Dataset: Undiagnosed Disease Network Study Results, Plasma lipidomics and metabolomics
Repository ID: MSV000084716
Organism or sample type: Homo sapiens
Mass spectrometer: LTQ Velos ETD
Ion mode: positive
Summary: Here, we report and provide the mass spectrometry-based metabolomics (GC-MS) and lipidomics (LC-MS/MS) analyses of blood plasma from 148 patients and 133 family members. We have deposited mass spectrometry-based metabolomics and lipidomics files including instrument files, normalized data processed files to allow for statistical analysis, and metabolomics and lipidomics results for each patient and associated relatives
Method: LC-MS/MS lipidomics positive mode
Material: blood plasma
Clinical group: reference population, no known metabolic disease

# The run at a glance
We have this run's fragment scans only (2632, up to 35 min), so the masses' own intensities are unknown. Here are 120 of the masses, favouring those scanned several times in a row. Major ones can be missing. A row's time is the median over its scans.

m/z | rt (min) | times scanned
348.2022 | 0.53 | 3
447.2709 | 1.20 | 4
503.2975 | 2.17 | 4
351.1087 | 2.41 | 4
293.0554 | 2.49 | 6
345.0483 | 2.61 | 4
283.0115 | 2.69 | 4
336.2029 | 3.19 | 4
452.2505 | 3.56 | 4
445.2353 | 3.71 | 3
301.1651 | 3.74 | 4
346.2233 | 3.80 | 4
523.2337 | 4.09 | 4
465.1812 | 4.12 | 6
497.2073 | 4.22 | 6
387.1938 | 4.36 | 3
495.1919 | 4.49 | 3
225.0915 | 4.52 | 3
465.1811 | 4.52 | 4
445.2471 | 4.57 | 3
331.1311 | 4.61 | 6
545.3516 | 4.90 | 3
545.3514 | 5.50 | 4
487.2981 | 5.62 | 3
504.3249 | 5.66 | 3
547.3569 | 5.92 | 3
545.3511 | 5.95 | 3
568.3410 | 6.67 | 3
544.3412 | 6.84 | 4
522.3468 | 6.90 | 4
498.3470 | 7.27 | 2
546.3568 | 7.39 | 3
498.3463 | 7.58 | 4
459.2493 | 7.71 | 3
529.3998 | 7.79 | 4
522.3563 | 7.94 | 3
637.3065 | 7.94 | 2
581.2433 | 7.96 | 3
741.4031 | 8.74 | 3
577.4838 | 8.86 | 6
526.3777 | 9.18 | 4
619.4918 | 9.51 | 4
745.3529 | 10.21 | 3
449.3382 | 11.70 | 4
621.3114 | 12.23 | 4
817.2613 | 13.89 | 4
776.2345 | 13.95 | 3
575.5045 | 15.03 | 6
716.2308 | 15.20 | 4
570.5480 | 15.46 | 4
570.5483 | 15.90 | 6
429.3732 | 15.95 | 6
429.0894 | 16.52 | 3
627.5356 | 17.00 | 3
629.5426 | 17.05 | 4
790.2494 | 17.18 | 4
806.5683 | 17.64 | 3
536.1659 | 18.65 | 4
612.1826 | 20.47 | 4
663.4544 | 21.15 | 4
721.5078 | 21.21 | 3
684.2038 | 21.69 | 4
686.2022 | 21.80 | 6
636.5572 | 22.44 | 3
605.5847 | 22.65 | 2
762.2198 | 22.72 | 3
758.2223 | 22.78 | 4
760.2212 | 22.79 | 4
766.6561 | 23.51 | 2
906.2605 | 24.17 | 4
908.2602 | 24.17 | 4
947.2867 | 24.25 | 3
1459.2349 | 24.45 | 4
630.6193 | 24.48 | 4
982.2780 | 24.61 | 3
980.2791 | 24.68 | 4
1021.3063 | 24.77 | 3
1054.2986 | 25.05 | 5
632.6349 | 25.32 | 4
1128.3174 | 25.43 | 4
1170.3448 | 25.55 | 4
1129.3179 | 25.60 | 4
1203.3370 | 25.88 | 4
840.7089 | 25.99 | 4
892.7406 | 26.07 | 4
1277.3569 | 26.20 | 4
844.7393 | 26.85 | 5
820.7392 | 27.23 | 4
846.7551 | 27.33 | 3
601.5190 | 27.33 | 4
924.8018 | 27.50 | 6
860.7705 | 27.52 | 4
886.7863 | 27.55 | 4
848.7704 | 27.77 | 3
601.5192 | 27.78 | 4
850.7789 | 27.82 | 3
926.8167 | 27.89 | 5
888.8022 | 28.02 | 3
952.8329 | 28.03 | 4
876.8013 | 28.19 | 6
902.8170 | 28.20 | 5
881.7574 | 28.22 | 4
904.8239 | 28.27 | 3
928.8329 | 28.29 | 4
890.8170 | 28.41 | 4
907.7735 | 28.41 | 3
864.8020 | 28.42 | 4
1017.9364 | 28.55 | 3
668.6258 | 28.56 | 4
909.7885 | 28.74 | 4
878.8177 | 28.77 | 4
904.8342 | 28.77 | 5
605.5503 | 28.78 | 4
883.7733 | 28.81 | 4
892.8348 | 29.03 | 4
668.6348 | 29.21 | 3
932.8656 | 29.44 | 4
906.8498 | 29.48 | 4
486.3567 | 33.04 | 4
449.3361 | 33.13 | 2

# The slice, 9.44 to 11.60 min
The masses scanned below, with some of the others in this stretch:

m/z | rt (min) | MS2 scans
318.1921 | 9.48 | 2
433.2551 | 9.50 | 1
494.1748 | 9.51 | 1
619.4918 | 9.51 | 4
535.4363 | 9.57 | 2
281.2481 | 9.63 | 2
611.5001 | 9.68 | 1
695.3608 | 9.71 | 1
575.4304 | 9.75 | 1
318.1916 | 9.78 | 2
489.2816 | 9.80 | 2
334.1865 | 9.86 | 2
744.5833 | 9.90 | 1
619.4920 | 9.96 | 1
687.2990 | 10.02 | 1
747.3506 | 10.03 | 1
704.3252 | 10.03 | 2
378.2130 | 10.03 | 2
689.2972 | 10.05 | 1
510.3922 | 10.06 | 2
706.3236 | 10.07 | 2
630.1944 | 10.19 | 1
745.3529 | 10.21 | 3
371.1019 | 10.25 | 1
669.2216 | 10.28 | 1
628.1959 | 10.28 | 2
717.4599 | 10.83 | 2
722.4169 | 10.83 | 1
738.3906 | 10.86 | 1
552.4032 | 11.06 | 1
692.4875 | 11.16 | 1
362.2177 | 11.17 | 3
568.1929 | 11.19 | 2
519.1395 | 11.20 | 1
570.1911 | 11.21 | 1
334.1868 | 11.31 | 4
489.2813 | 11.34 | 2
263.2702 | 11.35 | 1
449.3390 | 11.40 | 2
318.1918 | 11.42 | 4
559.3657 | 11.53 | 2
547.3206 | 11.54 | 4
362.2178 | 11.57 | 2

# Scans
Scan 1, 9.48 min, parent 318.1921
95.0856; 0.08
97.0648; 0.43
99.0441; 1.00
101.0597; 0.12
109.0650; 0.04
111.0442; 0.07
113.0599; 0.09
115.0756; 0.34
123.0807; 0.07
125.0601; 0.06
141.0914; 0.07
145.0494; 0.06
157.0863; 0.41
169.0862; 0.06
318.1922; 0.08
Likely formula C15H24O6 ([M+NH4]+, ion C15H28NO6+).
Structure candidates for C15H24O6 [M+NH4]+, most likely first:
- CC=COC1C(C2COC(C)(C)O2)OC2OC(C)(C)OC21, p=0.11
- something else, p=0.89
Fragment ions:
- 95.0856 = C7H11+
- 97.0648 = C6H9O+
- 99.0441 = C5H7O2+
- 101.0597 = C5H9O2+
- 109.0650 = C7H9O+
- 111.0442 = C6H7O2+
- 113.0599 = C6H9O2+
- 115.0756 = C6H11O2+
- 123.0807 = C8H11O+ (C7H17NO5 lost)
- 125.0601 = C7H9O2+ (C8H19NO4 lost)
- 141.0914 = C8H13O2+ (C7H15NO4 lost)
- 145.0494 = C6H9O4+ (C9H19NO2 lost)
- 157.0863 = C8H13O3+ (C7H15NO3 lost)
- 169.0862 = C9H13O3+ (C6H15NO3 lost)
- 318.1922 = precursor

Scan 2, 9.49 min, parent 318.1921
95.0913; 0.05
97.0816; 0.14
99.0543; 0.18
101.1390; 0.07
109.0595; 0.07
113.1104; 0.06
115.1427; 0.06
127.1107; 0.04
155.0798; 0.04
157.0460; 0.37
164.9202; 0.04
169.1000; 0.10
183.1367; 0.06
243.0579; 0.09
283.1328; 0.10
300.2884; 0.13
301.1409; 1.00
Best ion formula, uncertain: C15H28NO6+. A better scan would help confirm this. Much of the strong signal is not assigned to this ion.

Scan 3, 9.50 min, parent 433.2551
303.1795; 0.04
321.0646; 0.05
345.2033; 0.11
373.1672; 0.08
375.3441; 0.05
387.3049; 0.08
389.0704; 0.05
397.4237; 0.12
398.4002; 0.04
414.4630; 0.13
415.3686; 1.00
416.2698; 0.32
Best ion formula, uncertain: C20H37N2O8+. Another ion of the same compound would help confirm this. Much of the strong signal is not assigned to this ion.

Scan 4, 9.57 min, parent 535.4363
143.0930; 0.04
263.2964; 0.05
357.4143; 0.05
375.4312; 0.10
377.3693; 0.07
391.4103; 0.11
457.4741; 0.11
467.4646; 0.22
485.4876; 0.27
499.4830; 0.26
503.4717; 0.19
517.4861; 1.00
Best ion formula, uncertain: C33H59O5+. A better scan would help confirm this. Much of the strong signal is not assigned to this ion.

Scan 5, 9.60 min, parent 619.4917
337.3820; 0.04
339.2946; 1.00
Best ion formula, uncertain: C36H68NaO6+. A better scan would help confirm this.

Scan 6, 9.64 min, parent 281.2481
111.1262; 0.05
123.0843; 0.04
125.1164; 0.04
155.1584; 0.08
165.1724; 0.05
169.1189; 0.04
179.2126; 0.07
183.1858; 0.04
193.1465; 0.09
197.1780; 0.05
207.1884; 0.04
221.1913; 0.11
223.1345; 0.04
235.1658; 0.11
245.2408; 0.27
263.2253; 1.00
The ion is C18H33O2+. A better scan would help confirm this. Much of the strong signal is not assigned to this ion.

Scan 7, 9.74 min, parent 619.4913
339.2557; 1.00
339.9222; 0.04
Best ion formula, uncertain: C36H68NaO6+. A better scan would help confirm this.

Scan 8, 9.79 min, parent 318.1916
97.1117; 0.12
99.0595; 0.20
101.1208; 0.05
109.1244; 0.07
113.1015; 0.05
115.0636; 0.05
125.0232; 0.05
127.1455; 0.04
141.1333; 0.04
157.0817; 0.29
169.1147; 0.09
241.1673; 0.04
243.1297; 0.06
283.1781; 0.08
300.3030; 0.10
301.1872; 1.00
The ion is C15H28NO6+. A better scan would help confirm this.

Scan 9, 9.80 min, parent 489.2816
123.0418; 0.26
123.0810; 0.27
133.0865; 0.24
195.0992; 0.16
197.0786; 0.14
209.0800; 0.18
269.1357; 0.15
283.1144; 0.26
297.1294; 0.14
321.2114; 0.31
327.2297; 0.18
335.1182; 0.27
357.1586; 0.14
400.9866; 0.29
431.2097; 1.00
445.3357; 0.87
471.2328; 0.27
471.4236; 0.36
Neutral losses: C6H10O5 to 327.2297. By mass alone: 133.0865 C6H13O3+, 123.0810 C8H11O+. No formula scored well. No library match.

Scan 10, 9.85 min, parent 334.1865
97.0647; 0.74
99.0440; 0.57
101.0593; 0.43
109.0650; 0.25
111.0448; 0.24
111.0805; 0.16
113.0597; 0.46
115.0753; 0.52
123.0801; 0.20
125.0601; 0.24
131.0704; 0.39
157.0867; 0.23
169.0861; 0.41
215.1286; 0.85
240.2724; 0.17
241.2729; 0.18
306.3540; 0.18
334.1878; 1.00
Likely formula C15H24O7 ([M+NH4]+, ion C15H28NO7+). A better scan would help confirm this.
Fragment ions:
- 97.0647 = C6H9O+
- 99.0440 = C5H7O2+
- 101.0593 = C5H9O2+
- 109.0650 = C7H9O+
- 111.0448 = C6H7O2+
- 111.0805 = C7H11O+
- 113.0597 = C6H9O2+
- 115.0753 = C6H11O2+
- 123.0801 = C8H11O+
- 125.0601 = C7H9O2+
- 131.0704 = C6H11O3+
- 157.0867 = C8H13O3+ (C7H15NO4 lost)
- 169.0861 = C9H13O3+ (C6H15NO4 lost)
- 215.1286 = C11H19O4+ (C4H9NO3 lost)
- 334.1878 = precursor

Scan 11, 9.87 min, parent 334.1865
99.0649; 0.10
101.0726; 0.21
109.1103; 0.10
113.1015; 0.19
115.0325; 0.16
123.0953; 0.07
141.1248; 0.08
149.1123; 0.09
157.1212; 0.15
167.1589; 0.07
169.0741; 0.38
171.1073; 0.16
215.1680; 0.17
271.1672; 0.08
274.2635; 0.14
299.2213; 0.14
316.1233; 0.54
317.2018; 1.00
The ion is C15H28NO7+. A better scan would help confirm this. Much of the strong signal is not assigned to this ion.

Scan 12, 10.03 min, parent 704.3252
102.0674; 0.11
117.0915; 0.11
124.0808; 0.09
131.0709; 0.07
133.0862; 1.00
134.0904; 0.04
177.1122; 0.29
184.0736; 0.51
By mass alone: 133.0862 C6H13O3+, 131.0709 C6H11O3+, 117.0915 C6H13O2+. No formula scored well. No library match.

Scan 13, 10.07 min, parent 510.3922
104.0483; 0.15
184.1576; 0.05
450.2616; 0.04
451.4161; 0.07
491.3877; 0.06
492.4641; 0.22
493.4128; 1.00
Best ion formula, uncertain: C26H57NO6P+. Much of the strong signal is not assigned to this ion.

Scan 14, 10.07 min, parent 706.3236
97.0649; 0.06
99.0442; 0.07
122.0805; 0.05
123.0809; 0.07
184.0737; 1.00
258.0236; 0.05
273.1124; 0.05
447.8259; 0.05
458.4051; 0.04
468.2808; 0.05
By mass alone: 123.0809 C8H11O+, 99.0442 C5H7O2+, 97.0649 C6H9O+. No formula scored well. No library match.

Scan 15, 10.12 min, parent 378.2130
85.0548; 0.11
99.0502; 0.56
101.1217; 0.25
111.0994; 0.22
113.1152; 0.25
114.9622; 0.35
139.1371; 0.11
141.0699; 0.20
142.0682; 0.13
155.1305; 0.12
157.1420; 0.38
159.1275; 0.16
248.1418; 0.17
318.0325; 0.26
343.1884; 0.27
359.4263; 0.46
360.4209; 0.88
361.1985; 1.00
By mass alone: 141.0699 C11H9+. No formula scored well. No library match.

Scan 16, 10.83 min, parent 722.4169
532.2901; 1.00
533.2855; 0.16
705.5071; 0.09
[M+Na]+ of C42H57N3O6; best candidate, uncertain: Antioxidant TH-1790, Cc1cc(C(C)(C)C)c(O)c(C)c1Cn1c(=O)n(Cc2c(C)cc(C(C)(C)C)c(O)c2C)c(=O)n(Cc2c(C)cc(C(C)(C)C)c(O)c2C)c1=O. Class: Benzene and substituted derivatives. A better scan would help confirm this.
Structure candidates for C42H57N3O6 [M+Na]+, most likely first:
- Antioxidant TH-1790, Cc1cc(C(C)(C)C)c(O)c(C)c1Cn1c(=O)n(Cc2c(C)cc(C(C)(C)C)c(O)c2C)c(=O)n(Cc2c(C)cc(C(C)(C)C)c(O)c2C)c1=O, p=0.52
- CCc1cc(Cn2c(=O)n(Cc3cc(CC)c(O)c(C(C)(C)C)c3)c(=O)n(Cc3cc(CC)c(O)c(C(C)(C)C)c3)c2=O)cc(C(C)(C)C)c1O, p=0.03
- CC(C)c1cc(Cn2c(=O)n(Cc3cc(C(C)C)c(O)c(C(C)C)c3)c(=O)n(Cc3cc(C(C)C)c(O)c(C(C)C)c3)c2=O)cc(C(C)C)c1O, p=0.03
- something else, p=0.42
Fragment ions:
- 532.2901 = C30H41N2NaO5+•
- 533.2855 = C29H40N3NaO5+•

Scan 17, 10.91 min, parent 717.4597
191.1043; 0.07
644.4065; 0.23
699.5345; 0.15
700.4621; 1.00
Elutes with scan 16, and together they fit one molecule, C42H57N3O6, as [M+Na]+ there and [M+NH4]+ here. So this ion is probably C42H61N4O6+.

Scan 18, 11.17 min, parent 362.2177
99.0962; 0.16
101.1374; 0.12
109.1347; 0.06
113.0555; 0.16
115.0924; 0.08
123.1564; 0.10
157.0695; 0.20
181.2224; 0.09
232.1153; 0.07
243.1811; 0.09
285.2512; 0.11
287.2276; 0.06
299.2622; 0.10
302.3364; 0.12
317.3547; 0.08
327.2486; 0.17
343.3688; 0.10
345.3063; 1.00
The ion is C17H32NO7+. A better scan would help confirm this. Much of the strong signal is not assigned to this ion.

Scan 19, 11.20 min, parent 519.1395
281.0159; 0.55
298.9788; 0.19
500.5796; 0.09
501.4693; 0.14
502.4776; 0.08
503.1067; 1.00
Likely siloxane background ion. A better scan would help confirm this.

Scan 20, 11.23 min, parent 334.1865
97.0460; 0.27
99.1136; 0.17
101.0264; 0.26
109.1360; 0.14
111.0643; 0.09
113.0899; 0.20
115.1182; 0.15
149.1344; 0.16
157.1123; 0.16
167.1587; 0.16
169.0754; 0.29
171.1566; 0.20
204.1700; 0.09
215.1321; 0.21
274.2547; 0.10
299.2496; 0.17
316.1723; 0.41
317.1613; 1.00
Neutral losses: NH3 to 317.1613. No formula scored well. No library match.

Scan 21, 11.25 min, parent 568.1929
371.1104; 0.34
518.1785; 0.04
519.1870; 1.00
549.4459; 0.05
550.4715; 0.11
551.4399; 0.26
Likely siloxane background ion. A better scan would help confirm this.

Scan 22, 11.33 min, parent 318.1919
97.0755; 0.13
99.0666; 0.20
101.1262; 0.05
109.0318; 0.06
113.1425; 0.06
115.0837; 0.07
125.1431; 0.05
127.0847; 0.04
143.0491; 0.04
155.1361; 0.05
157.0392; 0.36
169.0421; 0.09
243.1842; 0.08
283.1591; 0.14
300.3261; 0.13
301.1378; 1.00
The ion is C15H28NO6+. A better scan would help confirm this. Much of the strong signal is not assigned to this ion.

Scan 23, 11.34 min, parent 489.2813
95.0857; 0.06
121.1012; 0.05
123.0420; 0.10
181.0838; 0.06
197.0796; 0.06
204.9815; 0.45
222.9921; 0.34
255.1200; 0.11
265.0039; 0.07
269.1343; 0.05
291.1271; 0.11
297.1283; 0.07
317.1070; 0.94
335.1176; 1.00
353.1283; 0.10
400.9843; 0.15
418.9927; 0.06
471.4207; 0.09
Best ion formula, uncertain: C26H42NaO7+. A better scan would help confirm this. Much of the strong signal is not assigned to this ion.

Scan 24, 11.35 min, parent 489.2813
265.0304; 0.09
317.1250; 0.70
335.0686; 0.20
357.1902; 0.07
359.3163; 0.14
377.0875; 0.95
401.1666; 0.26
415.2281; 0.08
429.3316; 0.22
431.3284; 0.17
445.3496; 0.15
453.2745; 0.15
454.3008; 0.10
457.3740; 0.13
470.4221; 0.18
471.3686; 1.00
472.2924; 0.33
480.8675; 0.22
Best ion formula, uncertain: C26H42NaO7+. A better scan would help confirm this. Much of the strong signal is not assigned to this ion.

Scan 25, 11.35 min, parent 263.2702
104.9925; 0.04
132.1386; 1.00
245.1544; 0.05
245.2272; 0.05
Best ion formula, uncertain: C14H35N2O2+.
Fragment ions:
- 132.1386 = C7H18NO+ (C7H17NO lost)

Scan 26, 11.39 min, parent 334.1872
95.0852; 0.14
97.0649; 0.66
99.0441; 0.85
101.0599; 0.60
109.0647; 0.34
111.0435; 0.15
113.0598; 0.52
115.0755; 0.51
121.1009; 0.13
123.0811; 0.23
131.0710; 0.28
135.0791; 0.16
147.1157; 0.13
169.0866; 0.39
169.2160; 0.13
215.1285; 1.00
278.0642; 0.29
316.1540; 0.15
Best ion formula, uncertain: C15H28NO7+. The call may need more than this one scan.
Fragment ions:
- 95.0852 = C7H11+
- 97.0649 = C6H9O+
- 99.0441 = C5H7O2+
- 101.0599 = C5H9O2+
- 109.0647 = C7H9O+
- 111.0435 = C6H7O2+
- 113.0598 = C6H9O2+
- 115.0755 = C6H11O2+
- 121.1009 = C9H13+
- 123.0811 = C8H11O+
- 131.0710 = C6H11O3+
- 169.0866 = C9H13O3+ (C6H15NO4 lost)
- 215.1285 = C11H19O4+ (C4H9NO3 lost)

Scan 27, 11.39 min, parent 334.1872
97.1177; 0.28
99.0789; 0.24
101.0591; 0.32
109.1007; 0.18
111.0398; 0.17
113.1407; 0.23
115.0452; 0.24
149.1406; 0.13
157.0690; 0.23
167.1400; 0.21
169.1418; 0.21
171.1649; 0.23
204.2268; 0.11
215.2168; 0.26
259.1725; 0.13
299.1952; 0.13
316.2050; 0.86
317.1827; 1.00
By mass alone: 149.1406 C5H17N4O+, 109.1007 C8H13+. No formula scored well. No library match.

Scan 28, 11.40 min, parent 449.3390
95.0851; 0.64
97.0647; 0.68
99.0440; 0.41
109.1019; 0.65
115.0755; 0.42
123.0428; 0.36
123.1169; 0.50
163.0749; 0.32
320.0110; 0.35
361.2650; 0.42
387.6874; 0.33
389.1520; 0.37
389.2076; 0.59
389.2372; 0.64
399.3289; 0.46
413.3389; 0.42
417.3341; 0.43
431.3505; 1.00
Best ion formula, uncertain: C26H45N2O4+. A better scan would help confirm this.

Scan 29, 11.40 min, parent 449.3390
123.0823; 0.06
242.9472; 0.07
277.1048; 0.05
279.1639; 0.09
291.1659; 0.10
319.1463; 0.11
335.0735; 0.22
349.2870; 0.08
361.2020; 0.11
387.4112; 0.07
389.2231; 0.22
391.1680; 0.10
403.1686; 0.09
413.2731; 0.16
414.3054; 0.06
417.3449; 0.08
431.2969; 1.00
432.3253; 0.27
Best ion formula, uncertain: C26H45N2O4+. A better scan would help confirm this. Much of the strong signal is not assigned to this ion.

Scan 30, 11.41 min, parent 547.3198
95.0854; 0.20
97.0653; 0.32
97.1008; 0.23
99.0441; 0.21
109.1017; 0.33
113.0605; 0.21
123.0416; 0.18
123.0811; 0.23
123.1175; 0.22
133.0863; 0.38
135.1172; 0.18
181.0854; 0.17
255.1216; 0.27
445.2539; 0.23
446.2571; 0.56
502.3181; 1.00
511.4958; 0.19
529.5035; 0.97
By mass alone: 135.1172 C10H15+, 133.0863 C6H13O3+, 123.1175 C9H15+, 123.0811 C8H11O+, 113.0605 C6H9O2+, 109.1017 C8H13+, 99.0441 C5H7O2+, 97.1008 C7H13+, 97.0653 C6H9O+, 95.0854 C7H11+. No formula scored well. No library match.

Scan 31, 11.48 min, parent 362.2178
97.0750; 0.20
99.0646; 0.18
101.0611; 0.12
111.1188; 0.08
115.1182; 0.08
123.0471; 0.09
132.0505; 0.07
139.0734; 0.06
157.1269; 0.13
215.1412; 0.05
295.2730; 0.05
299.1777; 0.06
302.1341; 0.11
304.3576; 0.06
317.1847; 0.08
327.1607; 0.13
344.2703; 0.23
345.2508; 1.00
The ion is C17H32NO7+. A better scan would help confirm this. Much of the strong signal is not assigned to this ion.

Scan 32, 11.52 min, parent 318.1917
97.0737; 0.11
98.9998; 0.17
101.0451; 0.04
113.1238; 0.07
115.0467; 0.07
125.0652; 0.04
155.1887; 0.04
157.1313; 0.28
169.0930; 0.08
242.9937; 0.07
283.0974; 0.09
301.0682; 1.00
The ion is C15H28NO6+. A better scan would help confirm this. Much of the strong signal is not assigned to this ion.

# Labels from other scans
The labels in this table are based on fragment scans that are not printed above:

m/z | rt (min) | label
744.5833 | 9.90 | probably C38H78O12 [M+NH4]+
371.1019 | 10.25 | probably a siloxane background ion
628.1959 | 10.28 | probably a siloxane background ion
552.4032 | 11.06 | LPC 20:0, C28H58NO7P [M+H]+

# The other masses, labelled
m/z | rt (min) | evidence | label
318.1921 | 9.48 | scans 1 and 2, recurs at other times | probably C15H24O6 [M+NH4]+ (perhaps background, or a peak's tail)
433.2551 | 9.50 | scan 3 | tentatively C20H37N2O8+ (the spectrum may be mixed)
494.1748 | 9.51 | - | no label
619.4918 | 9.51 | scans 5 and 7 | tentatively C36H68NaO6+
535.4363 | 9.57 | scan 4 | tentatively C33H59O5+ (the spectrum may be mixed)
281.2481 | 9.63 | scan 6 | probably C18H33O2+ (the spectrum may be mixed)
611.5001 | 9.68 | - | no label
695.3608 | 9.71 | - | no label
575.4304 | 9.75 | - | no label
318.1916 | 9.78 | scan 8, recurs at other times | probably C15H28NO6+ (perhaps background, or a peak's tail)
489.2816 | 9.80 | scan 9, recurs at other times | no label (perhaps background, or a peak's tail)
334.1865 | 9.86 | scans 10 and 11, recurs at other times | probably C15H24O7 [M+NH4]+ (perhaps background, or a peak's tail)
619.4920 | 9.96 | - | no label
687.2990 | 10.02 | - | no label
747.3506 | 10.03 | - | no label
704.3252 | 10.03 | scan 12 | no label
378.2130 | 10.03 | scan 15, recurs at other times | no label (perhaps background, or a peak's tail)
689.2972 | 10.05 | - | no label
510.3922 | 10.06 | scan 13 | tentatively C26H57NO6P+ (the spectrum may be mixed)
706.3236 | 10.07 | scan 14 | no label
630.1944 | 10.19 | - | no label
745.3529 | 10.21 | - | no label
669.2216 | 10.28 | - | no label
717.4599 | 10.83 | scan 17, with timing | probably [M+NH4]+ of the molecule that gives 722.4169 (tentatively Antioxidant TH-1790), usually a lab contaminant
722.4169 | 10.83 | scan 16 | tentatively Antioxidant TH-1790, C42H57N3O6 [M+Na]+, usually a lab contaminant
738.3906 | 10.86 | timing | probably [M+K]+ of the molecule that gives 722.4169 (tentatively Antioxidant TH-1790), usually a lab contaminant
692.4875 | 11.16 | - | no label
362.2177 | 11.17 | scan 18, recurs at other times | probably C17H32NO7+ (the spectrum may be mixed) (perhaps background, or a peak's tail)
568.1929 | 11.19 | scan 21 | probably a siloxane background ion
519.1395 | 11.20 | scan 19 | probably a siloxane background ion
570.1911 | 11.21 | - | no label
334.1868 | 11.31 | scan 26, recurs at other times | tentatively C15H28NO7+ (perhaps background, or a peak's tail)
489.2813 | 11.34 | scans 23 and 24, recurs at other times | tentatively C26H42NaO7+ (the spectrum may be mixed) (perhaps background, or a peak's tail)
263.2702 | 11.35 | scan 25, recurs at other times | tentatively C14H35N2O2+ (perhaps background, or a peak's tail)
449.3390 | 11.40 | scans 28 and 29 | tentatively C26H45N2O4+
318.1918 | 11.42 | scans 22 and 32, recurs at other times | probably C15H28NO6+ (the spectrum may be mixed) (perhaps background, or a peak's tail)
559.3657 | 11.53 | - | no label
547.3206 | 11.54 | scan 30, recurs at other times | no label (perhaps background, or a peak's tail)
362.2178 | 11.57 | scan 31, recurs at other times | probably C17H32NO7+ (the spectrum may be mixed) (perhaps background, or a peak's tail)

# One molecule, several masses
- At 10.83 min, 3 masses probably come from one molecule, tentatively Antioxidant TH-1790 (C42H57N3O6), usually a lab contaminant: 722.4169 [M+Na]+, 717.4599 [M+NH4]+ and 738.3906 [M+K]+.